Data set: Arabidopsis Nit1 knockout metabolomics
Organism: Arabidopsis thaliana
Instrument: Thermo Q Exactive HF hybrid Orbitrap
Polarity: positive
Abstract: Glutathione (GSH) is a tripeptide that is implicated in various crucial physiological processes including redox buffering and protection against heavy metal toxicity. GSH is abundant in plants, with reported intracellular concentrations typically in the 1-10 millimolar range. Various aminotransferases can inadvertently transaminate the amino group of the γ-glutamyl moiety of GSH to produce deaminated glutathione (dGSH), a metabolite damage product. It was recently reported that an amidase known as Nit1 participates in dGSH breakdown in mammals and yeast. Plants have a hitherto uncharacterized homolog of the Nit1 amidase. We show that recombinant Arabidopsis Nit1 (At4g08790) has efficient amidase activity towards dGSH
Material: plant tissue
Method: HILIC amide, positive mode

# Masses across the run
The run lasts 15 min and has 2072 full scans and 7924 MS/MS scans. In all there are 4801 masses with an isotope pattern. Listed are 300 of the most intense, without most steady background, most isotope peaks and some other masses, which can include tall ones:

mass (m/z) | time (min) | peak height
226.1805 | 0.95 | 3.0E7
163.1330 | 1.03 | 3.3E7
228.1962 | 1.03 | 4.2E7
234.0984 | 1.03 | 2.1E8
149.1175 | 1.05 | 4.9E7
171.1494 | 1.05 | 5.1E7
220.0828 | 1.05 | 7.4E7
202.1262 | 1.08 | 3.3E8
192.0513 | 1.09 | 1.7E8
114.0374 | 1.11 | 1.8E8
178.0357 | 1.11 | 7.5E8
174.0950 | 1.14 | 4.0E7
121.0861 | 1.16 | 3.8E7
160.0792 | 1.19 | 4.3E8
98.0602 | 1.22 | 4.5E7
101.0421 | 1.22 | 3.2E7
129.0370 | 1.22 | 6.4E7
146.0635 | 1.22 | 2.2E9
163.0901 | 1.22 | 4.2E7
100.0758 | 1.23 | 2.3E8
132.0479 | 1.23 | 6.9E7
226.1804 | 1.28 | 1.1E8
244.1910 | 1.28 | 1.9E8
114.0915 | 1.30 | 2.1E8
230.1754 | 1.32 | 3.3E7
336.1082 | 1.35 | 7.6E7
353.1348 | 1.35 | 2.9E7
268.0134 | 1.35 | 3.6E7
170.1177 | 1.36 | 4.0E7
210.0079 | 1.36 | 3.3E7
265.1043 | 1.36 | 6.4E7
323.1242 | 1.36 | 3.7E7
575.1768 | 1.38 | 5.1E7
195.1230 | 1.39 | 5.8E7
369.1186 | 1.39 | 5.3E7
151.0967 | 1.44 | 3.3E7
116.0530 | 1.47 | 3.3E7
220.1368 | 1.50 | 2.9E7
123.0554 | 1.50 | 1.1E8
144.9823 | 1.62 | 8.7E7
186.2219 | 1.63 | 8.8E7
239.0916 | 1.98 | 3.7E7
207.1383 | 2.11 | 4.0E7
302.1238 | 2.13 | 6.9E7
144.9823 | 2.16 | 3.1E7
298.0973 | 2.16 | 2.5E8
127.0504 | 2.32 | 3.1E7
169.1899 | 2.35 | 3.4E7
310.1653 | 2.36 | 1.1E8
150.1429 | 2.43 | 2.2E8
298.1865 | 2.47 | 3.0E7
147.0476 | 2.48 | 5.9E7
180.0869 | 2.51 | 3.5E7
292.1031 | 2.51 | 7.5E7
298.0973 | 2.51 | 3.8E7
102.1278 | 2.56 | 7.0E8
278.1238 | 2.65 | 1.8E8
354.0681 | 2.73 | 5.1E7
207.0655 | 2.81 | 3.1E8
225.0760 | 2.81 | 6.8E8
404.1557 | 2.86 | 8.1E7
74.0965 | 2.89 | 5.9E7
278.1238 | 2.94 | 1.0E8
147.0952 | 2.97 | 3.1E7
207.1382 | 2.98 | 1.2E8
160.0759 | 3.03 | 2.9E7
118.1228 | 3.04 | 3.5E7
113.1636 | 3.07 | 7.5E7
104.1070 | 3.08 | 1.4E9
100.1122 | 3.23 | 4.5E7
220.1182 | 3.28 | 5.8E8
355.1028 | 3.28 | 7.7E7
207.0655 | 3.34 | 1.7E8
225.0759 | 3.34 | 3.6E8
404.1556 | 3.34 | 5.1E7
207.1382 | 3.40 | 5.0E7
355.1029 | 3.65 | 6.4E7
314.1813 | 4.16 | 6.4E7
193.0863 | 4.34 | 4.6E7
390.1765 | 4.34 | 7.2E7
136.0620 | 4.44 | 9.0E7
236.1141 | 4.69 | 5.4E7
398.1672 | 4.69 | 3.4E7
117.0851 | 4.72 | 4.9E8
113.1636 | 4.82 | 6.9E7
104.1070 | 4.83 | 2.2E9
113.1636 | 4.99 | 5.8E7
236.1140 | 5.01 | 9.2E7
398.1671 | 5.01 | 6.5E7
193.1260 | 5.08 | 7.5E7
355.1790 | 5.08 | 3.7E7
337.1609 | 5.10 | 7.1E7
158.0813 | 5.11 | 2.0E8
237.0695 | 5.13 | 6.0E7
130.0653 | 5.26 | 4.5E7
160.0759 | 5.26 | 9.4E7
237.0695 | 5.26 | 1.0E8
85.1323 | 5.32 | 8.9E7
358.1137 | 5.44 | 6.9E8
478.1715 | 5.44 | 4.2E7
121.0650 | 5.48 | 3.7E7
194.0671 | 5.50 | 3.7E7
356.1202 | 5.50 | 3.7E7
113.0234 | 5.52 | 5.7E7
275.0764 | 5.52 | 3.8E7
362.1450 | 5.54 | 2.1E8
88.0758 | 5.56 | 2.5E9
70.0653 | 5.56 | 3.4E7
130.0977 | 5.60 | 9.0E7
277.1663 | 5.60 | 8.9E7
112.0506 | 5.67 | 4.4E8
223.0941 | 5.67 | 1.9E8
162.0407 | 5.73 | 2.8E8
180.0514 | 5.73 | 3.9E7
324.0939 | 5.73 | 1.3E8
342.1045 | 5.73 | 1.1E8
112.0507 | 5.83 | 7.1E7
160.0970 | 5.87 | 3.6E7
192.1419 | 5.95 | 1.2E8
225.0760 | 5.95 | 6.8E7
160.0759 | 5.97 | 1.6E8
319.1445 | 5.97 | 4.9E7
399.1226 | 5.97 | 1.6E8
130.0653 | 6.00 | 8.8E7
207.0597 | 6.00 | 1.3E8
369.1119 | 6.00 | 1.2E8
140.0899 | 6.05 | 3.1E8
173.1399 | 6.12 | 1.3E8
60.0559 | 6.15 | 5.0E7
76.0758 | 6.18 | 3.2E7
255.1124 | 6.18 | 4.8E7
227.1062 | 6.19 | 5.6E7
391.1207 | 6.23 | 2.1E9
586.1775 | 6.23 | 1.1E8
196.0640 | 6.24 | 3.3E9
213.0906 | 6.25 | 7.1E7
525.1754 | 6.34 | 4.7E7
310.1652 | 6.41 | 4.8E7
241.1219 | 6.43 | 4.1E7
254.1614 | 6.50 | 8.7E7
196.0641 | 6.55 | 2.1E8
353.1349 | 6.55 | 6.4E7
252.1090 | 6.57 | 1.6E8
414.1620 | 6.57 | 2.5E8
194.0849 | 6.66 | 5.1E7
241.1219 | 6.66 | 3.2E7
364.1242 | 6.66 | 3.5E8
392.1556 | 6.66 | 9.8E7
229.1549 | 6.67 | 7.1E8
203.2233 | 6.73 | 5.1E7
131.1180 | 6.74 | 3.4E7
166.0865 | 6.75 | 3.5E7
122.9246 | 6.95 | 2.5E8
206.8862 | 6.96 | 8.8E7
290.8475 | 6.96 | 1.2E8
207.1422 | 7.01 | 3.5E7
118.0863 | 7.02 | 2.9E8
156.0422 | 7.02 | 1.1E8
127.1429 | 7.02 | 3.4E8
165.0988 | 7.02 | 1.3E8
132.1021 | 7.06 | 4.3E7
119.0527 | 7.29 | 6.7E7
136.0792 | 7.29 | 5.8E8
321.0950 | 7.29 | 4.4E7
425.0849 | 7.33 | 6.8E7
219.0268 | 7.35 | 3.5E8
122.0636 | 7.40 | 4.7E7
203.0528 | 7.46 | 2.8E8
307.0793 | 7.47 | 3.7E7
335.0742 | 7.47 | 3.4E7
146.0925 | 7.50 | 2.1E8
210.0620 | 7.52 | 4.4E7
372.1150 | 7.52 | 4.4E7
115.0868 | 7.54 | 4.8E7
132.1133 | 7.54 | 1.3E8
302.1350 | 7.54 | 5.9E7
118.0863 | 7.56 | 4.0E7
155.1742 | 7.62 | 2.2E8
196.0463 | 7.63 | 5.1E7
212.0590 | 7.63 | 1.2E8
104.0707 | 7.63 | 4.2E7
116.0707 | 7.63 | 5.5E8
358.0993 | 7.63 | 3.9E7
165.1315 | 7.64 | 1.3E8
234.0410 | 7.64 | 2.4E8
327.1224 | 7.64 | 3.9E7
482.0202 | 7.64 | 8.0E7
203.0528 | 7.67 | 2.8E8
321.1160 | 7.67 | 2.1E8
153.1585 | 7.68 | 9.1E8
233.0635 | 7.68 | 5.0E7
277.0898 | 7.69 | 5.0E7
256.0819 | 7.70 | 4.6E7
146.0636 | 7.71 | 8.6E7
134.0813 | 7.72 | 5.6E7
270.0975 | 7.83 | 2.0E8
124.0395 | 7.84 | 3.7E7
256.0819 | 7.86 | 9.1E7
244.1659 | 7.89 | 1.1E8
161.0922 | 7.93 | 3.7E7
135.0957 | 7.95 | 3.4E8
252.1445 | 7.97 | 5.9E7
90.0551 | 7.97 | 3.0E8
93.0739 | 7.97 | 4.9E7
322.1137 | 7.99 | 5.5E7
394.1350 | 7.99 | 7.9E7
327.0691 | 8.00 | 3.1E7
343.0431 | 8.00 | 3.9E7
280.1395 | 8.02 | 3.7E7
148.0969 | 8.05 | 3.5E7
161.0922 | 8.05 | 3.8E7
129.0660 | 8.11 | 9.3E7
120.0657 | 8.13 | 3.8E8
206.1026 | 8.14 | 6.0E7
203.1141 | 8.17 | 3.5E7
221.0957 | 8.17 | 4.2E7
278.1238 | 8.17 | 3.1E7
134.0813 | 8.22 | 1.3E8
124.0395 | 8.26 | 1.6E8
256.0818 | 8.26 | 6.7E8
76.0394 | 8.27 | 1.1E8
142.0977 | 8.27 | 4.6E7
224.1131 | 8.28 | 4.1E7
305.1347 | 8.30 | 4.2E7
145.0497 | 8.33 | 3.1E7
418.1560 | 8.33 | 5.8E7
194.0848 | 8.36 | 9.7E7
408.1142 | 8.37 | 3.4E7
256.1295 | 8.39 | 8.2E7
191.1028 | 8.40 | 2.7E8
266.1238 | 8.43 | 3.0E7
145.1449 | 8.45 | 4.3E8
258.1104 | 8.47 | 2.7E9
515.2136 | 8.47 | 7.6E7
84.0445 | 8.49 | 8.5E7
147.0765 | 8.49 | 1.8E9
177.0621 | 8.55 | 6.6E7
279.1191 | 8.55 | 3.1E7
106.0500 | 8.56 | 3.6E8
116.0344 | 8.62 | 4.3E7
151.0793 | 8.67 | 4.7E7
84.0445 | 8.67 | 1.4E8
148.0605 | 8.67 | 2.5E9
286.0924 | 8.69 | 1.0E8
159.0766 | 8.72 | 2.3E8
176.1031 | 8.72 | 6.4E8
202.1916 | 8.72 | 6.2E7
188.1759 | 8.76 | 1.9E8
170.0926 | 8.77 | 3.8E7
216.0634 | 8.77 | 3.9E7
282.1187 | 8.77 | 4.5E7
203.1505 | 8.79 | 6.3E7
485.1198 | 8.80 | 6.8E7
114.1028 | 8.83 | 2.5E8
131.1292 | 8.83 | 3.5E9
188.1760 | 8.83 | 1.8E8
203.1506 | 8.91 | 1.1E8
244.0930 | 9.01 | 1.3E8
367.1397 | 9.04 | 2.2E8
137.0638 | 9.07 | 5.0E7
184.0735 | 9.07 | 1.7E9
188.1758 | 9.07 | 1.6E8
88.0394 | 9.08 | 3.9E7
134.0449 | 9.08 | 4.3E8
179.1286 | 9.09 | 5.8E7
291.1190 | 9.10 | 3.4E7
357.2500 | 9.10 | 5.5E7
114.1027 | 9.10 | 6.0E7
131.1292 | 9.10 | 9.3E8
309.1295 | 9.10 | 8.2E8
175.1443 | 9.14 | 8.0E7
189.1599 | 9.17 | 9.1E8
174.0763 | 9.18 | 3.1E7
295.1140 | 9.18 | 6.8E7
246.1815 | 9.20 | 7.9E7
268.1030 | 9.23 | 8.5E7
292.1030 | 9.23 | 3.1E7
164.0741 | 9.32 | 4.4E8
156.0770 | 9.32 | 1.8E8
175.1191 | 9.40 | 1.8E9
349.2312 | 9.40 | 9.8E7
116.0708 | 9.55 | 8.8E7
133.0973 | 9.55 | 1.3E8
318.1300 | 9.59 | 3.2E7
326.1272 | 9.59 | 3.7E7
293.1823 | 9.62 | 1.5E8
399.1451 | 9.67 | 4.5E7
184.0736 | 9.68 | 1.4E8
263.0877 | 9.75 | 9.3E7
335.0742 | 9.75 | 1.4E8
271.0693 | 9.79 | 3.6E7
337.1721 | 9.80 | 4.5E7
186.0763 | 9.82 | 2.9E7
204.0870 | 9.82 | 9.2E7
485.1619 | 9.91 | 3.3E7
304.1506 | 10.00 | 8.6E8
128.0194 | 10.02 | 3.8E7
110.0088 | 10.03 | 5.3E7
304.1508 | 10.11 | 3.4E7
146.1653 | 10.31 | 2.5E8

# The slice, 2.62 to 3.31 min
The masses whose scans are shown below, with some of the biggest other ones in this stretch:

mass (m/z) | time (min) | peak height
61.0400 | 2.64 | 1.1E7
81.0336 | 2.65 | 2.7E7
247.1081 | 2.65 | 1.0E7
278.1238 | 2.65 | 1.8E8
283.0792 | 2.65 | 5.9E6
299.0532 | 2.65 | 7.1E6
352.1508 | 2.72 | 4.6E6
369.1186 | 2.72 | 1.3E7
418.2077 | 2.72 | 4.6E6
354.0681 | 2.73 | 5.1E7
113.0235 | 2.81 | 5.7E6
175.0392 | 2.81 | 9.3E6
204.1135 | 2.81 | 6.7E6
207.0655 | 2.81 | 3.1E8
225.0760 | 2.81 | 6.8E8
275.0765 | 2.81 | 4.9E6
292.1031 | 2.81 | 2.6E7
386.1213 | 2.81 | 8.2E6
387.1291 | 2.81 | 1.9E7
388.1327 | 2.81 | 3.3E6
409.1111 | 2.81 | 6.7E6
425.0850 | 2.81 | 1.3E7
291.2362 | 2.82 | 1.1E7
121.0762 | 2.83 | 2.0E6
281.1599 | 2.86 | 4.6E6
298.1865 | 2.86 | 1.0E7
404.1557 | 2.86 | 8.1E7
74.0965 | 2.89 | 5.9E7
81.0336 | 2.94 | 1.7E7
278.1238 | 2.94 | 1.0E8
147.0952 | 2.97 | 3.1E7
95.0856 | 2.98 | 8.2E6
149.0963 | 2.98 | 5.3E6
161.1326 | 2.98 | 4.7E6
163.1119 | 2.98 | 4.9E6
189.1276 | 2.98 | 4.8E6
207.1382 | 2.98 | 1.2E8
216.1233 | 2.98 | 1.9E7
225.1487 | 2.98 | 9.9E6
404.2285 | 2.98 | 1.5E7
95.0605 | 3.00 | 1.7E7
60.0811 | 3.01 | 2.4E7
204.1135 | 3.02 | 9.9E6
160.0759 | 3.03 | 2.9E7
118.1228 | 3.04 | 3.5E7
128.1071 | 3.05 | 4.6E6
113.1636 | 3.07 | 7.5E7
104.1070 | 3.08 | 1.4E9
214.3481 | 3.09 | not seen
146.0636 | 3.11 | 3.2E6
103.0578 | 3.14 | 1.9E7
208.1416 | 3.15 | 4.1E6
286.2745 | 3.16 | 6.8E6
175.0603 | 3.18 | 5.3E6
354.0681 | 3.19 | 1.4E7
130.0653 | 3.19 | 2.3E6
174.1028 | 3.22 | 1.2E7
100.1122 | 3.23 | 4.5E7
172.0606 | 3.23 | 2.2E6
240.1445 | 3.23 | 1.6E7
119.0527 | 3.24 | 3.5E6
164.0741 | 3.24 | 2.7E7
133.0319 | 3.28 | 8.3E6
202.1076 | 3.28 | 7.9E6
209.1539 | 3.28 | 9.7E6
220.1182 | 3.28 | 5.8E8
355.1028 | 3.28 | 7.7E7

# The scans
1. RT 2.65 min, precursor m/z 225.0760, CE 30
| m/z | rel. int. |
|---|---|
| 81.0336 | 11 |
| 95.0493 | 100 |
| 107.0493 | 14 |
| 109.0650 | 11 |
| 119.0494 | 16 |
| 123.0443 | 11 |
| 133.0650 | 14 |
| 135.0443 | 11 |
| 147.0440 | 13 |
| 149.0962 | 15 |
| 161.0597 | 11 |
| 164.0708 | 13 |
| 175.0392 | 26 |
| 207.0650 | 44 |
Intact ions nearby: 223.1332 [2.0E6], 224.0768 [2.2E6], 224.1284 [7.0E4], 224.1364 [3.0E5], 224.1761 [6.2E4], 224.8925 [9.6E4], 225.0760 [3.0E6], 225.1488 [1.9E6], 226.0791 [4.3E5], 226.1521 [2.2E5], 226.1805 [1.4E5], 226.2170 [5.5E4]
Composition C11H13O5+; not identified further. Confidence 1.00.
Peak assignments: 81.0336 C5H5O+ | 95.0493 C6H7O+ | 107.0493 C7H7O+ | 109.0650 C7H9O+ | 119.0494 C8H7O+ | 123.0443 C7H7O2+ | 133.0650 C9H9O+ | 135.0443 C8H7O2+ | 147.0440 C9H7O2+ | 161.0597 C10H9O2+ | 175.0392 C10H7O3+ | 207.0650 C11H11O4+

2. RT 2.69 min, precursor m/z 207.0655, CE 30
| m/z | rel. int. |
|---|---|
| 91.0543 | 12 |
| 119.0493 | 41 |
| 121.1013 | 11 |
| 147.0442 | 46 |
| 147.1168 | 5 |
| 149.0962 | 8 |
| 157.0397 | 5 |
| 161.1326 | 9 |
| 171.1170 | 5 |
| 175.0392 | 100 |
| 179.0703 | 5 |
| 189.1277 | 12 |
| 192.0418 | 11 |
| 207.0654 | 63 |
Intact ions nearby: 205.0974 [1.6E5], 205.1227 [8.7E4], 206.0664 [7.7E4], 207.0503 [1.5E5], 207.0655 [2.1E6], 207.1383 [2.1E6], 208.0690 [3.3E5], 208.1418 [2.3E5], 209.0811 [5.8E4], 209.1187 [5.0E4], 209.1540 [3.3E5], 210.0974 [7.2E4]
Composition C11H11O4+; not identified further. Confidence 1.00. Likely class: Cinnamic acids and derivatives. Possibly formed in the source.
Peak assignments: 91.0543 C7H7+ | 119.0493 C8H7O+ | 147.0442 C9H7O2+ | 175.0392 C10H7O3+ | 179.0703 C10H11O3+ | 192.0418 C10H8O4+• | 207.0654 C11H11O4+ precursor

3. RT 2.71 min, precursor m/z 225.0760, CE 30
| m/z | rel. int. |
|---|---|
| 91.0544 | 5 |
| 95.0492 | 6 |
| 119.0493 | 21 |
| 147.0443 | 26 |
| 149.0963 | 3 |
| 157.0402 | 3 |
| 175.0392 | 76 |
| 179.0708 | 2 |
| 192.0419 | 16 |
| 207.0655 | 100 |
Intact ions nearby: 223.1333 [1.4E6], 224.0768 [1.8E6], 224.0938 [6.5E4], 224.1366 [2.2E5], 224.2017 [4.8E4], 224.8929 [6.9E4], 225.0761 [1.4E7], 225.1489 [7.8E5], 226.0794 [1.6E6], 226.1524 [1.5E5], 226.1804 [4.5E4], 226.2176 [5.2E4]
[M+H]+ of Sinapic acid (C11H12O5); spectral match. COc1cc(C=CC(=O)O)cc(OC)c1O. Class: Cinnamic acids and derivatives.
Peak assignments: 91.0544 C7H7+ benzyl/tropylium | 119.0493 C8H7O+ | 147.0443 C9H7O2+ coumaroyl acylium | 175.0392 C10H7O3+ | 179.0708 C10H11O3+ | 192.0419 C10H8O4+• | 207.0655 C11H11O4+

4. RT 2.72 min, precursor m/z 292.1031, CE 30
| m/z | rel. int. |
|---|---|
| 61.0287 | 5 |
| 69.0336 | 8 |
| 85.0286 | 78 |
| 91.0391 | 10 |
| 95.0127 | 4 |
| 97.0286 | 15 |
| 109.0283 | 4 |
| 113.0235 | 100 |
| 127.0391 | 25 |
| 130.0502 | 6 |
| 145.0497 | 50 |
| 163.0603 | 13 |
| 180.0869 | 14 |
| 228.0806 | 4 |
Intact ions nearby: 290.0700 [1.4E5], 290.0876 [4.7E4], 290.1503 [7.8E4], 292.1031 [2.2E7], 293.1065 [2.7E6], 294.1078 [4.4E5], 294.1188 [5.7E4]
Composition C11H18NO8+; not identified further. Confidence 1.00. Likely class: Organooxygen compounds.
Peak assignments: 61.0287 C2H5O2+ | 69.0336 C4H5O+ | 85.0286 C4H5O2+ | 91.0391 C3H7O3+ | 95.0127 C5H3O2+ | 97.0286 C5H5O2+ | 109.0283 C6H5O2+ | 113.0235 C5H5O3+ | 127.0391 C6H7O3+ | 145.0497 C6H9O4+ | 163.0603 C6H11O5+ | 180.0869 C6H14NO5+

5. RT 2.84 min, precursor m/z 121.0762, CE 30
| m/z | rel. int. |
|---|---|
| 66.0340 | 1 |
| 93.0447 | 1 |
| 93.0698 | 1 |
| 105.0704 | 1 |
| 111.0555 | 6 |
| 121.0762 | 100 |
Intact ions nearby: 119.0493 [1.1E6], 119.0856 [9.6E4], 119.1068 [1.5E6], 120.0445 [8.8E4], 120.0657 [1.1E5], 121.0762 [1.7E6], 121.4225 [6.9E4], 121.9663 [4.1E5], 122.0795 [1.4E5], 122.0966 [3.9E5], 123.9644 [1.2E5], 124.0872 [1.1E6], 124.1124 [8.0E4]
Losses from the precursor: C2H4 to 93.0447. By mass alone: 93.0698 C7H9+, 93.0447 C5H5N2+, 66.0340 C4H4N+. Formula: undetermined. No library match.

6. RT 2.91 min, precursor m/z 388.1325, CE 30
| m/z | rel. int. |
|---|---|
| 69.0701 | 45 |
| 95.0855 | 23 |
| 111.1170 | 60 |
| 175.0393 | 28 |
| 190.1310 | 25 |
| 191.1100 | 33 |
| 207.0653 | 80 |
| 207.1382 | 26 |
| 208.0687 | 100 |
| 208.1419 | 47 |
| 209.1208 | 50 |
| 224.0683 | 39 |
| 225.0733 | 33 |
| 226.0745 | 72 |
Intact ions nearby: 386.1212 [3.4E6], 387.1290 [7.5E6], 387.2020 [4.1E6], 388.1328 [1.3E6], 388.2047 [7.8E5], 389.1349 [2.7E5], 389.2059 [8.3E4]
Composition C17H23O10+; not identified further. The selected precursor is its M+1 isotope peak.

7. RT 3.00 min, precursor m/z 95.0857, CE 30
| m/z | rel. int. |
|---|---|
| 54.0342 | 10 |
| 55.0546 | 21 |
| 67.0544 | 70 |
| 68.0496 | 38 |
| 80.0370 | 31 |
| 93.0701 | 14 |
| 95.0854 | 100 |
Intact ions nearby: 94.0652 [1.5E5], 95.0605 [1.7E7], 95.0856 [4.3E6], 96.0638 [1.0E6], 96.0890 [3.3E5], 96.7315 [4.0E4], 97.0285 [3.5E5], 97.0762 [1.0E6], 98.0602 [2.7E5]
Composition C7H11+; not identified further. The spectrum may be mixed.

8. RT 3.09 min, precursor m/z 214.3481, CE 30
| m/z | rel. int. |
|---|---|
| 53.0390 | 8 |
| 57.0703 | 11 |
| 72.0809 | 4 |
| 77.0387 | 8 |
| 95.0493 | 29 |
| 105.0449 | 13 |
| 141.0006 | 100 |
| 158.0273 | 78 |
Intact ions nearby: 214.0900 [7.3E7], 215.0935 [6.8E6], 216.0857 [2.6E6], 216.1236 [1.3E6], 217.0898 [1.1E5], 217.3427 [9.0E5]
Formula: undetermined. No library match.

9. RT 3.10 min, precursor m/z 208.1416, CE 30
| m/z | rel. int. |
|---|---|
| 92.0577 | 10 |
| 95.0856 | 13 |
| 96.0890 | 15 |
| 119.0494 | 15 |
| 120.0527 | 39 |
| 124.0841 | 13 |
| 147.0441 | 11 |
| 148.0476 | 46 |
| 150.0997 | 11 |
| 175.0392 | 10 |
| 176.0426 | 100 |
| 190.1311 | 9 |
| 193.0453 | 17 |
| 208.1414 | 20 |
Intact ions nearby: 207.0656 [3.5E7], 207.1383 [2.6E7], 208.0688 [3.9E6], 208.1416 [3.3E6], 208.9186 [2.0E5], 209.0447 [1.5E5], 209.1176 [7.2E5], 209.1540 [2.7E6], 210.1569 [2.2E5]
Composition C13H19O2+; not identified further. The selected precursor is its M+1 isotope peak. The spectrum may be mixed.

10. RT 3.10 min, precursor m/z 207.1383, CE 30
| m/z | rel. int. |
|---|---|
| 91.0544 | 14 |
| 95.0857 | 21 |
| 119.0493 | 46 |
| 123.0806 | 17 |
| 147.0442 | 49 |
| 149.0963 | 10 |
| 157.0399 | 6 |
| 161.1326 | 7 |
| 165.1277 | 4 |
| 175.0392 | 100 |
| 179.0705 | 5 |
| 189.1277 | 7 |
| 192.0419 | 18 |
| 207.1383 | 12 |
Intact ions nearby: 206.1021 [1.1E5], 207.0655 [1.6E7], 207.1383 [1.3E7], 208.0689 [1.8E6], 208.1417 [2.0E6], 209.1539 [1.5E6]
Composition C13H19O2+; not identified further. Possibly formed in the source. The spectrum may be mixed.

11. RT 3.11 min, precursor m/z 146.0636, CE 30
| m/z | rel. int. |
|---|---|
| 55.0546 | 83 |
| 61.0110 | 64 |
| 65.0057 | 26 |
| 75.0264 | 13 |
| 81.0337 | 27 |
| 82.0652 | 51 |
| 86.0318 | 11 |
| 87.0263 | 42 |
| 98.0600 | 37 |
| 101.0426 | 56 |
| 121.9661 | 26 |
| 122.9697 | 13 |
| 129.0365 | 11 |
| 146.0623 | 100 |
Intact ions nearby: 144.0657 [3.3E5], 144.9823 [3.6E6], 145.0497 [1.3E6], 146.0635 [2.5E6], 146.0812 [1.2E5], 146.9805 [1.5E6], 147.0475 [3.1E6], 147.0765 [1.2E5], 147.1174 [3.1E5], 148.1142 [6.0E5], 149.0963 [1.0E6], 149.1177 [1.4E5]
Likely formula C6H11NOS ([M+H]+, ion C6H12NOS+). Confidence 0.80. Likely class: Sulfoxides.
Peak assignments: 55.0546 C4H7+ | 61.0110 C2H5S+ | 65.0057 CH5OS+ | 75.0264 C3H7S+ | 81.0337 C5H5O+ | 82.0652 C5H8N+ | 87.0263 C4H7S+ | 98.0600 C5H8NO+ | 101.0426 C5H9S+ | 129.0365 C6H9OS+ | 146.0623 C6H12NOS+ precursor
Ranked candidates for C6H11NOS [M+H]+: 5-methylsulfinylpentyl nitrile, C[S+]([O-])CCCCC#N, p=59% | other, p=41%

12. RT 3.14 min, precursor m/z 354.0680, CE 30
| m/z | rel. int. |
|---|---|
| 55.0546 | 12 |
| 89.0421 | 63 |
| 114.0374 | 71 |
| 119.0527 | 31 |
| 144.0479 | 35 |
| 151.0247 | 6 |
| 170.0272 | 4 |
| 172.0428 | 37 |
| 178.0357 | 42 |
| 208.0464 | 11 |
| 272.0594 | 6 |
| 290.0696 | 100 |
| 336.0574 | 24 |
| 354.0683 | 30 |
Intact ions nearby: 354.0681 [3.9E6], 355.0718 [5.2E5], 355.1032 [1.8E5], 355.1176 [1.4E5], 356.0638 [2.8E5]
Losses from the precursor: H2O to 336.0574, C6H8O6 to 178.0357. Tentative formulas, best first: C12H20NO7S2+, score 0.66. Assuming C12H20NO7S2+: fragment formulas: 336.0574 C12H18NO6S2+, 290.0696 C11H16NO6S+, 272.0594 C11H14NO5S+, 172.0428 C7H10NO2S+, 170.0272 C7H8NO2S+, 144.0479 C6H10NOS+, 119.0527 C5H11OS+, 114.0374 C5H8NS+, 89.0421 C4H9S+, 55.0546 C4H7+. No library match.

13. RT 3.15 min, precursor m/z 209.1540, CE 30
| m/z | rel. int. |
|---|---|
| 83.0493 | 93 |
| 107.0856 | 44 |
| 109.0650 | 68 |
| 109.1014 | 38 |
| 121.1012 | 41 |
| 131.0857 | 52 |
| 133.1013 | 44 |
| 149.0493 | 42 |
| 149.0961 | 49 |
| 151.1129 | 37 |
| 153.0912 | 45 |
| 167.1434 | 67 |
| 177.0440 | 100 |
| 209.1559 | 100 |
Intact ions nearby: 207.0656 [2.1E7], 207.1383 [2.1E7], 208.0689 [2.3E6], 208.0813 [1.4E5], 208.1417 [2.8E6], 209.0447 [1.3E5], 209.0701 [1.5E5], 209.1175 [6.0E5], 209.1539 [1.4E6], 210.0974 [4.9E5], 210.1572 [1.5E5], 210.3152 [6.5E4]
Losses from the precursor: C2H2O to 167.1434, C4H8 to 153.0912. By mass alone: 167.1434 C11H19O+, 153.0912 C9H13O2+, 149.0961 C10H13O+, 133.1013 C10H13+, 121.1012 C9H13+, 109.1014 C8H13+, 109.0650 C7H9O+, 107.0856 C8H11+, 83.0493 C5H7O+. Formula: undetermined. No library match.

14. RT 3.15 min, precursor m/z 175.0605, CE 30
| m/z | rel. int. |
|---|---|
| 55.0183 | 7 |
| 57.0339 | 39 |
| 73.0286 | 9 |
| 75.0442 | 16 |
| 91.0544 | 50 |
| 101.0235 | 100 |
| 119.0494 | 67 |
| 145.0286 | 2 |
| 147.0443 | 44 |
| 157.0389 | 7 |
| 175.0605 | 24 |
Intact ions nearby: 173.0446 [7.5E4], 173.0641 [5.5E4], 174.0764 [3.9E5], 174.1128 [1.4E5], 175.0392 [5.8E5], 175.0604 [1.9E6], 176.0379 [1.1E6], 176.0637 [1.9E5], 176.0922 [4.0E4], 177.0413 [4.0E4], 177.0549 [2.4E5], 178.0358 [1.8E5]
Composition C7H11O5+; not identified further.

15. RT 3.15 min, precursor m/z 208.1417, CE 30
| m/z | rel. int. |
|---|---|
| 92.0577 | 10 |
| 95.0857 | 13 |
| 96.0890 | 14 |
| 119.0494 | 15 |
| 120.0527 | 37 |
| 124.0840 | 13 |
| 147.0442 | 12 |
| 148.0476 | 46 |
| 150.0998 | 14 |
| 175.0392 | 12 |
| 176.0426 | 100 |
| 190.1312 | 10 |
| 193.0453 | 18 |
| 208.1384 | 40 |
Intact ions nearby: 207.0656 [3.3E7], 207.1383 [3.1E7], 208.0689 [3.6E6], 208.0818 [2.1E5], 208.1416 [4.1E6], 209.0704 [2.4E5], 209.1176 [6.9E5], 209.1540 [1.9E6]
Composition C13H19O2+; not identified further. The selected precursor is its M+1 isotope peak.

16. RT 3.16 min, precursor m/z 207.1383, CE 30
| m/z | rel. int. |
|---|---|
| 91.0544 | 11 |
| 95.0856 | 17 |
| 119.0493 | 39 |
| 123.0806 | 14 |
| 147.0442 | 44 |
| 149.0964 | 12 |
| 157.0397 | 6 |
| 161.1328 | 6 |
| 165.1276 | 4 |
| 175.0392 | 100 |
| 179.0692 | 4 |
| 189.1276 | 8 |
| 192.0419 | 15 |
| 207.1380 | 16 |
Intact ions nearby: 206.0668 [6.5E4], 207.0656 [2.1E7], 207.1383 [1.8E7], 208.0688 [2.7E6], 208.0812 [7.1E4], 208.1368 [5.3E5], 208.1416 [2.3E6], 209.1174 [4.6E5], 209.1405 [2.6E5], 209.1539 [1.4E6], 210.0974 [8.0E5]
Composition C13H19O2+; not identified further. Possibly formed in the source. The spectrum may be mixed.

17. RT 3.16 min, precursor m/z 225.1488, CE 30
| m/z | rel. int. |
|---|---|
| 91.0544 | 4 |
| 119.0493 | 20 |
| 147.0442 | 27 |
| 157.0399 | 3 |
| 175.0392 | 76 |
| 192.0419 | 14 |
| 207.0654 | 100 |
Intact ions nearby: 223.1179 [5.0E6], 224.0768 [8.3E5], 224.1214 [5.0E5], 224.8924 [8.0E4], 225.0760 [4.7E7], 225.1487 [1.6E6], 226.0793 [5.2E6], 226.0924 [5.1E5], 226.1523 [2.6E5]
Composition C13H21O3+; not identified further. This scan alone may not settle the call. Much of the strong signal is not assigned to this ion. The spectrum may be mixed.

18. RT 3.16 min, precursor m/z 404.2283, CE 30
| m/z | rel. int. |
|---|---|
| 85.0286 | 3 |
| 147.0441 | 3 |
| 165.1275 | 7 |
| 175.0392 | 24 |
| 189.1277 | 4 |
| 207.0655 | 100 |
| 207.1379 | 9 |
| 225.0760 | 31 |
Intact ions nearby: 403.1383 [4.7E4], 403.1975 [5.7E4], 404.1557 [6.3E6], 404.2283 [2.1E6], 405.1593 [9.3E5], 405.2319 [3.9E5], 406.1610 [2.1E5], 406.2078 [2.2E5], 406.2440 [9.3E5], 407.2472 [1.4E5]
Likely formula C19H30O8 ([M+NH4]+, ion C19H34NO8+). Confidence 0.89. The spectrum may be mixed.
Peak assignments: 165.1275 C11H17O+ | 175.0392 C10H7O3+ | 207.0655 C11H11O4+ | 207.1379 C13H19O2+

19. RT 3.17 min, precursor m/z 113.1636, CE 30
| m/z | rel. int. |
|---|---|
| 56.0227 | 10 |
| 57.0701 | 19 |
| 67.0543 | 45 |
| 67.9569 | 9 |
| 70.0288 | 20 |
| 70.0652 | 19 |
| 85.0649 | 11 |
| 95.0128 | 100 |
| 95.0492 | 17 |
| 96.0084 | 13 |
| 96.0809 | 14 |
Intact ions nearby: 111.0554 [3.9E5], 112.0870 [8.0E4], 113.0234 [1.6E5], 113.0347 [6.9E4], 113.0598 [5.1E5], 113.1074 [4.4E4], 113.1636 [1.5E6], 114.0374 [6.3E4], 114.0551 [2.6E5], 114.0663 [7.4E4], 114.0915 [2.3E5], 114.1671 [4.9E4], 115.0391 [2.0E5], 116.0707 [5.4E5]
Formula: undetermined. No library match.

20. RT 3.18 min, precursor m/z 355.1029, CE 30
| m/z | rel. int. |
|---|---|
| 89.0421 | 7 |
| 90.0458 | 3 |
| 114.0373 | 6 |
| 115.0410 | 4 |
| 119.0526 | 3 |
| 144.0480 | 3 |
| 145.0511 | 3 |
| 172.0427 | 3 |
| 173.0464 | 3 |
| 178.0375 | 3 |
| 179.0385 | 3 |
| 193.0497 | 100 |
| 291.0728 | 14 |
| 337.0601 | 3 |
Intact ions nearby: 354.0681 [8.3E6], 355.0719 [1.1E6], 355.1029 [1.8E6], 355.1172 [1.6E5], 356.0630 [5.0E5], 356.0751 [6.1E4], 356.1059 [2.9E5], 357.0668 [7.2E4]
[M+H]+ of C16H18O9; a weak lead is Scopolin, COc1cc2ccc(=O)oc2cc1OC1OC(CO)C(O)C(O)C1O or something close to it. Confidence 0.59. Likely class: Coumarins and derivatives. This scan alone may not settle the call.
Peak assignments: 193.0497 C10H9O4+

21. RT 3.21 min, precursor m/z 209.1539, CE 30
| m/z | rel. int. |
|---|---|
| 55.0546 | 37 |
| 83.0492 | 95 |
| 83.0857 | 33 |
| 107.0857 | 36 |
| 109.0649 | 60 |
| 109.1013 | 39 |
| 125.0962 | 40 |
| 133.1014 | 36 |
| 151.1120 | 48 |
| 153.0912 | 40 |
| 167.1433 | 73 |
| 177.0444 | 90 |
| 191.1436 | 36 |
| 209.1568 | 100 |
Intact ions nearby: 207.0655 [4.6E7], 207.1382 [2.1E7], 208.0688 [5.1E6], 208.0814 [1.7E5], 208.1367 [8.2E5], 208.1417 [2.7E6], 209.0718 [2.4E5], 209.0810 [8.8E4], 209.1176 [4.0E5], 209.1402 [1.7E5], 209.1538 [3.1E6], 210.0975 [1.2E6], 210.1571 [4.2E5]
Losses from the precursor: H2O to 191.1436, C2H2O to 167.1433, C4H8 to 153.0912. By mass alone: 167.1433 C11H19O+, 153.0912 C9H13O2+, 151.1120 C10H15O+, 133.1014 C10H13+, 125.0962 C8H13O+, 109.1013 C8H13+, 109.0649 C7H9O+, 107.0857 C8H11+, 83.0857 C6H11+, 83.0492 C5H7O+, 55.0546 C4H7+. Formula: undetermined. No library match.

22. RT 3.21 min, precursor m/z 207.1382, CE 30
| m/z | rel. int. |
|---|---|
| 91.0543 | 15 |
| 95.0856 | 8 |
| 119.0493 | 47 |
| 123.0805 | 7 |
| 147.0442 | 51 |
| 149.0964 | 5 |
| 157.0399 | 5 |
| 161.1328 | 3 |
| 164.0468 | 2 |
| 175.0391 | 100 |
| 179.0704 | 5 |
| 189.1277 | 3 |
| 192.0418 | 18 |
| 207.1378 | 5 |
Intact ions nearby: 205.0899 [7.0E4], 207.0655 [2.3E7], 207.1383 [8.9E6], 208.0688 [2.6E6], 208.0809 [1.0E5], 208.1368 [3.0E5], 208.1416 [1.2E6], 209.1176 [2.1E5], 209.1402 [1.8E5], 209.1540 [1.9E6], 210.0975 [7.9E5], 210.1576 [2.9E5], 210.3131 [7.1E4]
Tentative composition C13H19O2+. Possibly formed in the source. Much of the strong signal is not assigned to this ion. The spectrum may be mixed.

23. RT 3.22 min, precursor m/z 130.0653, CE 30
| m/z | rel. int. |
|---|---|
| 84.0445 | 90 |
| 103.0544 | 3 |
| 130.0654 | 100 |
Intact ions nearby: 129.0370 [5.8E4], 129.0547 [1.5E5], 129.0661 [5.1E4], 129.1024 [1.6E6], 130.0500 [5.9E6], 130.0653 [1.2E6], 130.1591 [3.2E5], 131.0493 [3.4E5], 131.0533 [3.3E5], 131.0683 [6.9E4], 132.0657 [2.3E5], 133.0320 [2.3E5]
Composition C9H8N+; not identified further. Possibly formed in the source. The spectrum may be mixed.

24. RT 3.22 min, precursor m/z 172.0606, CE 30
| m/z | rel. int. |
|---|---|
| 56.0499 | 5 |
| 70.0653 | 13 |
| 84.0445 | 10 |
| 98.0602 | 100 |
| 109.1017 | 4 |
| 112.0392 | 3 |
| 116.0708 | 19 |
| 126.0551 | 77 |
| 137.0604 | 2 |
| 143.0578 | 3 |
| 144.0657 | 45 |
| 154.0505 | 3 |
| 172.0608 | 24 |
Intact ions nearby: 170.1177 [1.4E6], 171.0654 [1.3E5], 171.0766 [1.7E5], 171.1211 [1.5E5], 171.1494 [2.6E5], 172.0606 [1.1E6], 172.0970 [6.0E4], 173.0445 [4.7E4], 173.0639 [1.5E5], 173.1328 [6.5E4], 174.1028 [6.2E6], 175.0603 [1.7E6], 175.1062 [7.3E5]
Composition C7H10NO4+; not identified further. Confidence 1.00.
Peak assignments: 56.0499 C3H6N+ | 70.0653 C4H8N+ | 84.0445 C4H6NO+ | 98.0602 C5H8NO+ | 116.0708 C5H10NO2+ | 126.0551 C6H8NO2+ | 144.0657 C6H10NO3+ | 172.0608 C7H10NO4+ precursor

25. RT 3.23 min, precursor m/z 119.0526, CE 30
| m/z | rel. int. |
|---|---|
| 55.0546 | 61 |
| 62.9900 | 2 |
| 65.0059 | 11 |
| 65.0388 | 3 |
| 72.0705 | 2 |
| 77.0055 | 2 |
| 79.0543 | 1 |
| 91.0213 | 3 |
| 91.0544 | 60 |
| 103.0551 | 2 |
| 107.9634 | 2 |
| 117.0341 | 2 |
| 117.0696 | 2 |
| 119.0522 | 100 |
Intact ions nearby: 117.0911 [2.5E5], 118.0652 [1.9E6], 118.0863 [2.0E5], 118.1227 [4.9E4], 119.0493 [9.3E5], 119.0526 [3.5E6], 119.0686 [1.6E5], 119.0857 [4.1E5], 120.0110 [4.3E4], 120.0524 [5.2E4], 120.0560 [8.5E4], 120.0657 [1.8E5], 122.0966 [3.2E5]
Likely formula C5H10OS ([M+H]+, ion C5H11OS+). Confidence 0.76.
Peak assignments: 55.0546 C4H7+ | 65.0059 CH5OS+ | 65.0388 C5H5+ | 91.0213 C3H7OS+ | 119.0522 C5H11OS+ precursor

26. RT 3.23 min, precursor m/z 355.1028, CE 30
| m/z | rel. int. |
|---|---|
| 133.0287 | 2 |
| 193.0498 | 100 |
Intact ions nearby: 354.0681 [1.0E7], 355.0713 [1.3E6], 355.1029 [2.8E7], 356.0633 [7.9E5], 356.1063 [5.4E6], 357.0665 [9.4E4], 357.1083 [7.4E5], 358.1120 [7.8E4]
[M+H]+ of C16H18O9; probably Scopolin, COc1cc2ccc(=O)oc2cc1OC1OC(CO)C(O)C(O)C1O or a near isomer. Confidence 0.80.
Peak assignments: 193.0498 C10H9O4+
Ranked candidates for C16H18O9 [M+H]+: Scopolin, COc1cc2ccc(=O)oc2cc1OC1OC(CO)C(O)C(O)C1O, p=30% | Magnolioside, COc1cc2oc(=O)ccc2cc1OC1OC(CO)C(O)C(O)C1O, p=3% | other, p=67%

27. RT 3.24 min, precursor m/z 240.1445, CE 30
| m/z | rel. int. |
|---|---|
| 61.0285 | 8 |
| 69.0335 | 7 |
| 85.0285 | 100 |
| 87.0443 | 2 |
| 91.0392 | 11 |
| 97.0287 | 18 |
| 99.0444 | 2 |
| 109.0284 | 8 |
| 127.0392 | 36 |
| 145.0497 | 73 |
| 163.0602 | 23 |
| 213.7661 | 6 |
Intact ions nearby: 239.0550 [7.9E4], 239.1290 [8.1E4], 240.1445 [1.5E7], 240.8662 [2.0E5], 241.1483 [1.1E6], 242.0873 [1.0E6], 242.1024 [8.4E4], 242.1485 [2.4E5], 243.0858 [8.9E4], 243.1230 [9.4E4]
Likely formula C9H18O6 ([M+NH4]+, ion C9H22NO6+). Confidence 0.99. Likely class: Organooxygen compounds.
Peak assignments: 61.0285 C2H5O2+ | 69.0335 C4H5O+ | 85.0285 C4H5O2+ | 91.0392 C3H7O3+ | 97.0287 C5H5O2+ | 109.0284 C6H5O2+ | 127.0392 C6H7O3+ | 145.0497 C6H9O4+ | 163.0602 C6H11O5+
Ranked candidates for C9H18O6 [M+NH4]+: 2-(hydroxymethyl)-6-propan-2-yloxyoxane-3,4,5-triol, CC(C)OC1OC(CO)C(O)C(O)C1O, p=39% | 2-(hydroxymethyl)-6-propoxyoxane-3,4,5-triol, CCCOC1OC(CO)C(O)C(O)C1O, p=22% | other, p=39%

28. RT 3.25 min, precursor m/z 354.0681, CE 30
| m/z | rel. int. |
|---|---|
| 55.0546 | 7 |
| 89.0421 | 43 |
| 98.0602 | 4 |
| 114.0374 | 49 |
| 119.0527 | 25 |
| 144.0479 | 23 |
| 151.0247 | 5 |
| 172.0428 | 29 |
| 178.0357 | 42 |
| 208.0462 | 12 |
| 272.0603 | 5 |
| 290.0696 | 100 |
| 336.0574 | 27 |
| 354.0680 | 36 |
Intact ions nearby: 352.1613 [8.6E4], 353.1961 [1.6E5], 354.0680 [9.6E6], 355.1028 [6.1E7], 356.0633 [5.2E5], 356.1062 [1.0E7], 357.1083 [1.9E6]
Losses from the precursor: H2O to 336.0574, C6H8O6 to 178.0357. Tentative formulas, best first: C12H20NO7S2+, score 0.52. Assuming C12H20NO7S2+: fragments: 336.0574 C12H18NO6S2+, 290.0696 C11H16NO6S+, 172.0428 C7H10NO2S+, 144.0479 C6H10NOS+, 119.0527 C5H11OS+, 114.0374 C5H8NS+, 98.0602 C5H8NO+, 89.0421 C4H9S+, 55.0546 C4H7+. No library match.

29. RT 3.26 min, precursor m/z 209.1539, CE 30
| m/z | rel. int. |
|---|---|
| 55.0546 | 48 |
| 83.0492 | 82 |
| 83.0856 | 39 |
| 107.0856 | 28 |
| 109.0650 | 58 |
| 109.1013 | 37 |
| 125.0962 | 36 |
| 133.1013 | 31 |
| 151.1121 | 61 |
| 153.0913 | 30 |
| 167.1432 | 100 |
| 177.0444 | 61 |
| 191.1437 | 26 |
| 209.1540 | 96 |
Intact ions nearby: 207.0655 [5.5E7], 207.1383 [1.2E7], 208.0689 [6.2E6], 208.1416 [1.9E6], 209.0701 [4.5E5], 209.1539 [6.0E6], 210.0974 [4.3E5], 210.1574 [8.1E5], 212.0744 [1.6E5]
Likely formula C13H20O2 ([M+H]+, ion C13H21O2+). Confidence 0.85.
Peak assignments: 55.0546 C4H7+ | 83.0492 C5H7O+ | 83.0856 C6H11+ | 107.0856 C8H11+ | 109.0650 C7H9O+ | 109.1013 C8H13+ | 125.0962 C8H13O+ | 133.1013 C10H13+ | 151.1121 C10H15O+ | 153.0913 C9H13O2+ | 167.1432 C11H19O+ | 191.1437 C13H19O+ | 209.1540 C13H21O2+ precursor
Ranked candidates for C13H20O2 [M+H]+: 3,5,5-trimethyl-4-(3-oxobutyl)cyclohex-2-en-1-one, CC(=O)CCC1C(C)=CC(=O)CC1(C)C, p=8% | CC(=O)C=CC12OC1(C)CCCC2(C)C, p=3% | other, p=89%

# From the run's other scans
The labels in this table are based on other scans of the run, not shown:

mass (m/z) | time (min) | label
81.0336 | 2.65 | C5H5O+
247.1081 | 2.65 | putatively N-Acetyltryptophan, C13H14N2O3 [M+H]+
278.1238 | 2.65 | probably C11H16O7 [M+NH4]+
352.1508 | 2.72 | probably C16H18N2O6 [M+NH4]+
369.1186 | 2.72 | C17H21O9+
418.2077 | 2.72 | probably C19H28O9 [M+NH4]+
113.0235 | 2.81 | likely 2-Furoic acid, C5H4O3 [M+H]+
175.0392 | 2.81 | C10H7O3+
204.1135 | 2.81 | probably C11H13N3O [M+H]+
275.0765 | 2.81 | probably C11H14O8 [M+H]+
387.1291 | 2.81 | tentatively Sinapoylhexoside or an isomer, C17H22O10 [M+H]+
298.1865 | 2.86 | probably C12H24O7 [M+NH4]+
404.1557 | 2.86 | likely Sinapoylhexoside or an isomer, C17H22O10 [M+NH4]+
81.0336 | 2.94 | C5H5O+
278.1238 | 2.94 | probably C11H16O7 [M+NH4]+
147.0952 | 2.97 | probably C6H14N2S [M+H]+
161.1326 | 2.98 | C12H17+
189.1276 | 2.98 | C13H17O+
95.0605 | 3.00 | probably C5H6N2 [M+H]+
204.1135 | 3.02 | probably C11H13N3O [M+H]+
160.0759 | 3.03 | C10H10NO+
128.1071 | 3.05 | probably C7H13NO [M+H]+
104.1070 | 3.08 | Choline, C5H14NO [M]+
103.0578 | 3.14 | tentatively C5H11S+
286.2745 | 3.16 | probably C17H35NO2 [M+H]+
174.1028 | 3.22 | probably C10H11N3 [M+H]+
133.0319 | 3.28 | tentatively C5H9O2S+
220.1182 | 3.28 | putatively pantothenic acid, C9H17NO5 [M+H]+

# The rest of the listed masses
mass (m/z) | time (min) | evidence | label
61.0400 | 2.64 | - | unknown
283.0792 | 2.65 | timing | probably [M+Na]+ of the molecule that gives 278.1238 (C11H16O7)
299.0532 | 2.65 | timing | probably [M+K]+ of the molecule that gives 278.1238 (C11H16O7)
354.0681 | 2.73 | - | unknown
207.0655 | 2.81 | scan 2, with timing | probably [M+H-H2O]+ of the molecule that gives 225.0760 (putatively Sinapic acid)
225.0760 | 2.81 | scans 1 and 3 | putatively Sinapic acid, C11H12O5 [M+H]+
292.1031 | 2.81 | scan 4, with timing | probably [M+NH4]+ of the molecule that gives 275.0765 (C11H14O8)
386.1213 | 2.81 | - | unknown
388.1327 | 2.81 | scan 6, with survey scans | probably an isotope peak of 387.1291
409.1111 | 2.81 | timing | probably [M+Na]+ of the molecule that gives 387.1291 (tentatively Sinapoylhexoside or an isomer)
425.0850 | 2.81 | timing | probably [M+K]+ of the molecule that gives 387.1291 (tentatively Sinapoylhexoside or an isomer)
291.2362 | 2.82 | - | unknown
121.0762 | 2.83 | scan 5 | unknown
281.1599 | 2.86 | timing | probably [M+H]+ of the molecule that gives 298.1865 (C12H24O7)
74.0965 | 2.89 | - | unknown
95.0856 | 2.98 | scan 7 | probably C7H11+ (the spectrum may be mixed)
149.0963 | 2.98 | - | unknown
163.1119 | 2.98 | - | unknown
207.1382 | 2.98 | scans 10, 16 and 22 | probably C13H19O2+ (the spectrum may be mixed)
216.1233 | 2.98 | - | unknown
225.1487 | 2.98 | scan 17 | probably C13H21O3+ (the spectrum may be mixed)
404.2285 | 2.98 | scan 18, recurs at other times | probably C19H30O8 [M+NH4]+ (the spectrum may be mixed) (perhaps background, or a peak's tail)
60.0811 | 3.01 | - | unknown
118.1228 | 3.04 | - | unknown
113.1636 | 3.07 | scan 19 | unknown
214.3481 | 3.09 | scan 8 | unknown
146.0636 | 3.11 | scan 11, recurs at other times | probably C6H11NOS [M+H]+ (perhaps background, or a peak's tail)
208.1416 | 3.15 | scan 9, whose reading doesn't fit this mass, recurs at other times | unknown (perhaps background, or a peak's tail)
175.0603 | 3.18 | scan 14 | probably C7H11O5+
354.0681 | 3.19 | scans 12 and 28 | unknown
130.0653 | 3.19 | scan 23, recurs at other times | probably C9H8N+ (the spectrum may be mixed) (perhaps background, or a peak's tail)
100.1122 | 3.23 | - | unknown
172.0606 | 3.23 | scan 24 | C7H10NO4+
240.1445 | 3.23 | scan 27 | probably C9H18O6 [M+NH4]+
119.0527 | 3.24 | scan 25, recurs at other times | probably C5H10OS [M+H]+ (perhaps background, or a peak's tail)
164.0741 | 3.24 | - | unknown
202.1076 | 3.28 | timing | probably [M+H-H2O]+ of the molecule that gives 220.1182 (putatively pantothenic acid)
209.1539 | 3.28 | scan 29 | probably C13H20O2 [M+H]+
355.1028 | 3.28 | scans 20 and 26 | likely Scopolin or an isomer, C16H18O9 [M+H]+

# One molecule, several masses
- At 2.65 min, 3 masses probably come from one molecule, C11H16O7: 278.1238 [M+NH4]+, 283.0792 [M+Na]+ and 299.0532 [M+K]+.
- At 2.81 min, 2 masses probably come from one molecule, putatively Sinapic acid (C11H12O5): 225.0760 [M+H]+ and 207.0655 [M+H-H2O]+.
- At 2.81 min, 3 masses probably come from one molecule, tentatively Sinapoylhexoside or an isomer (C17H22O10): 387.1291 [M+H]+, 409.1111 [M+Na]+ and 425.0850 [M+K]+.
- At 2.81 min, 2 masses probably come from one molecule, C11H14O8: 275.0765 [M+H]+ and 292.1031 [M+NH4]+.
- At 2.86 min, 2 masses probably come from one molecule, C12H24O7: 298.1865 [M+NH4]+ and 281.1599 [M+H]+.
- At 3.28 min, 2 masses probably come from one molecule, putatively pantothenic acid (C9H17NO5): 220.1182 [M+H]+ and 202.1076 [M+H-H2O]+.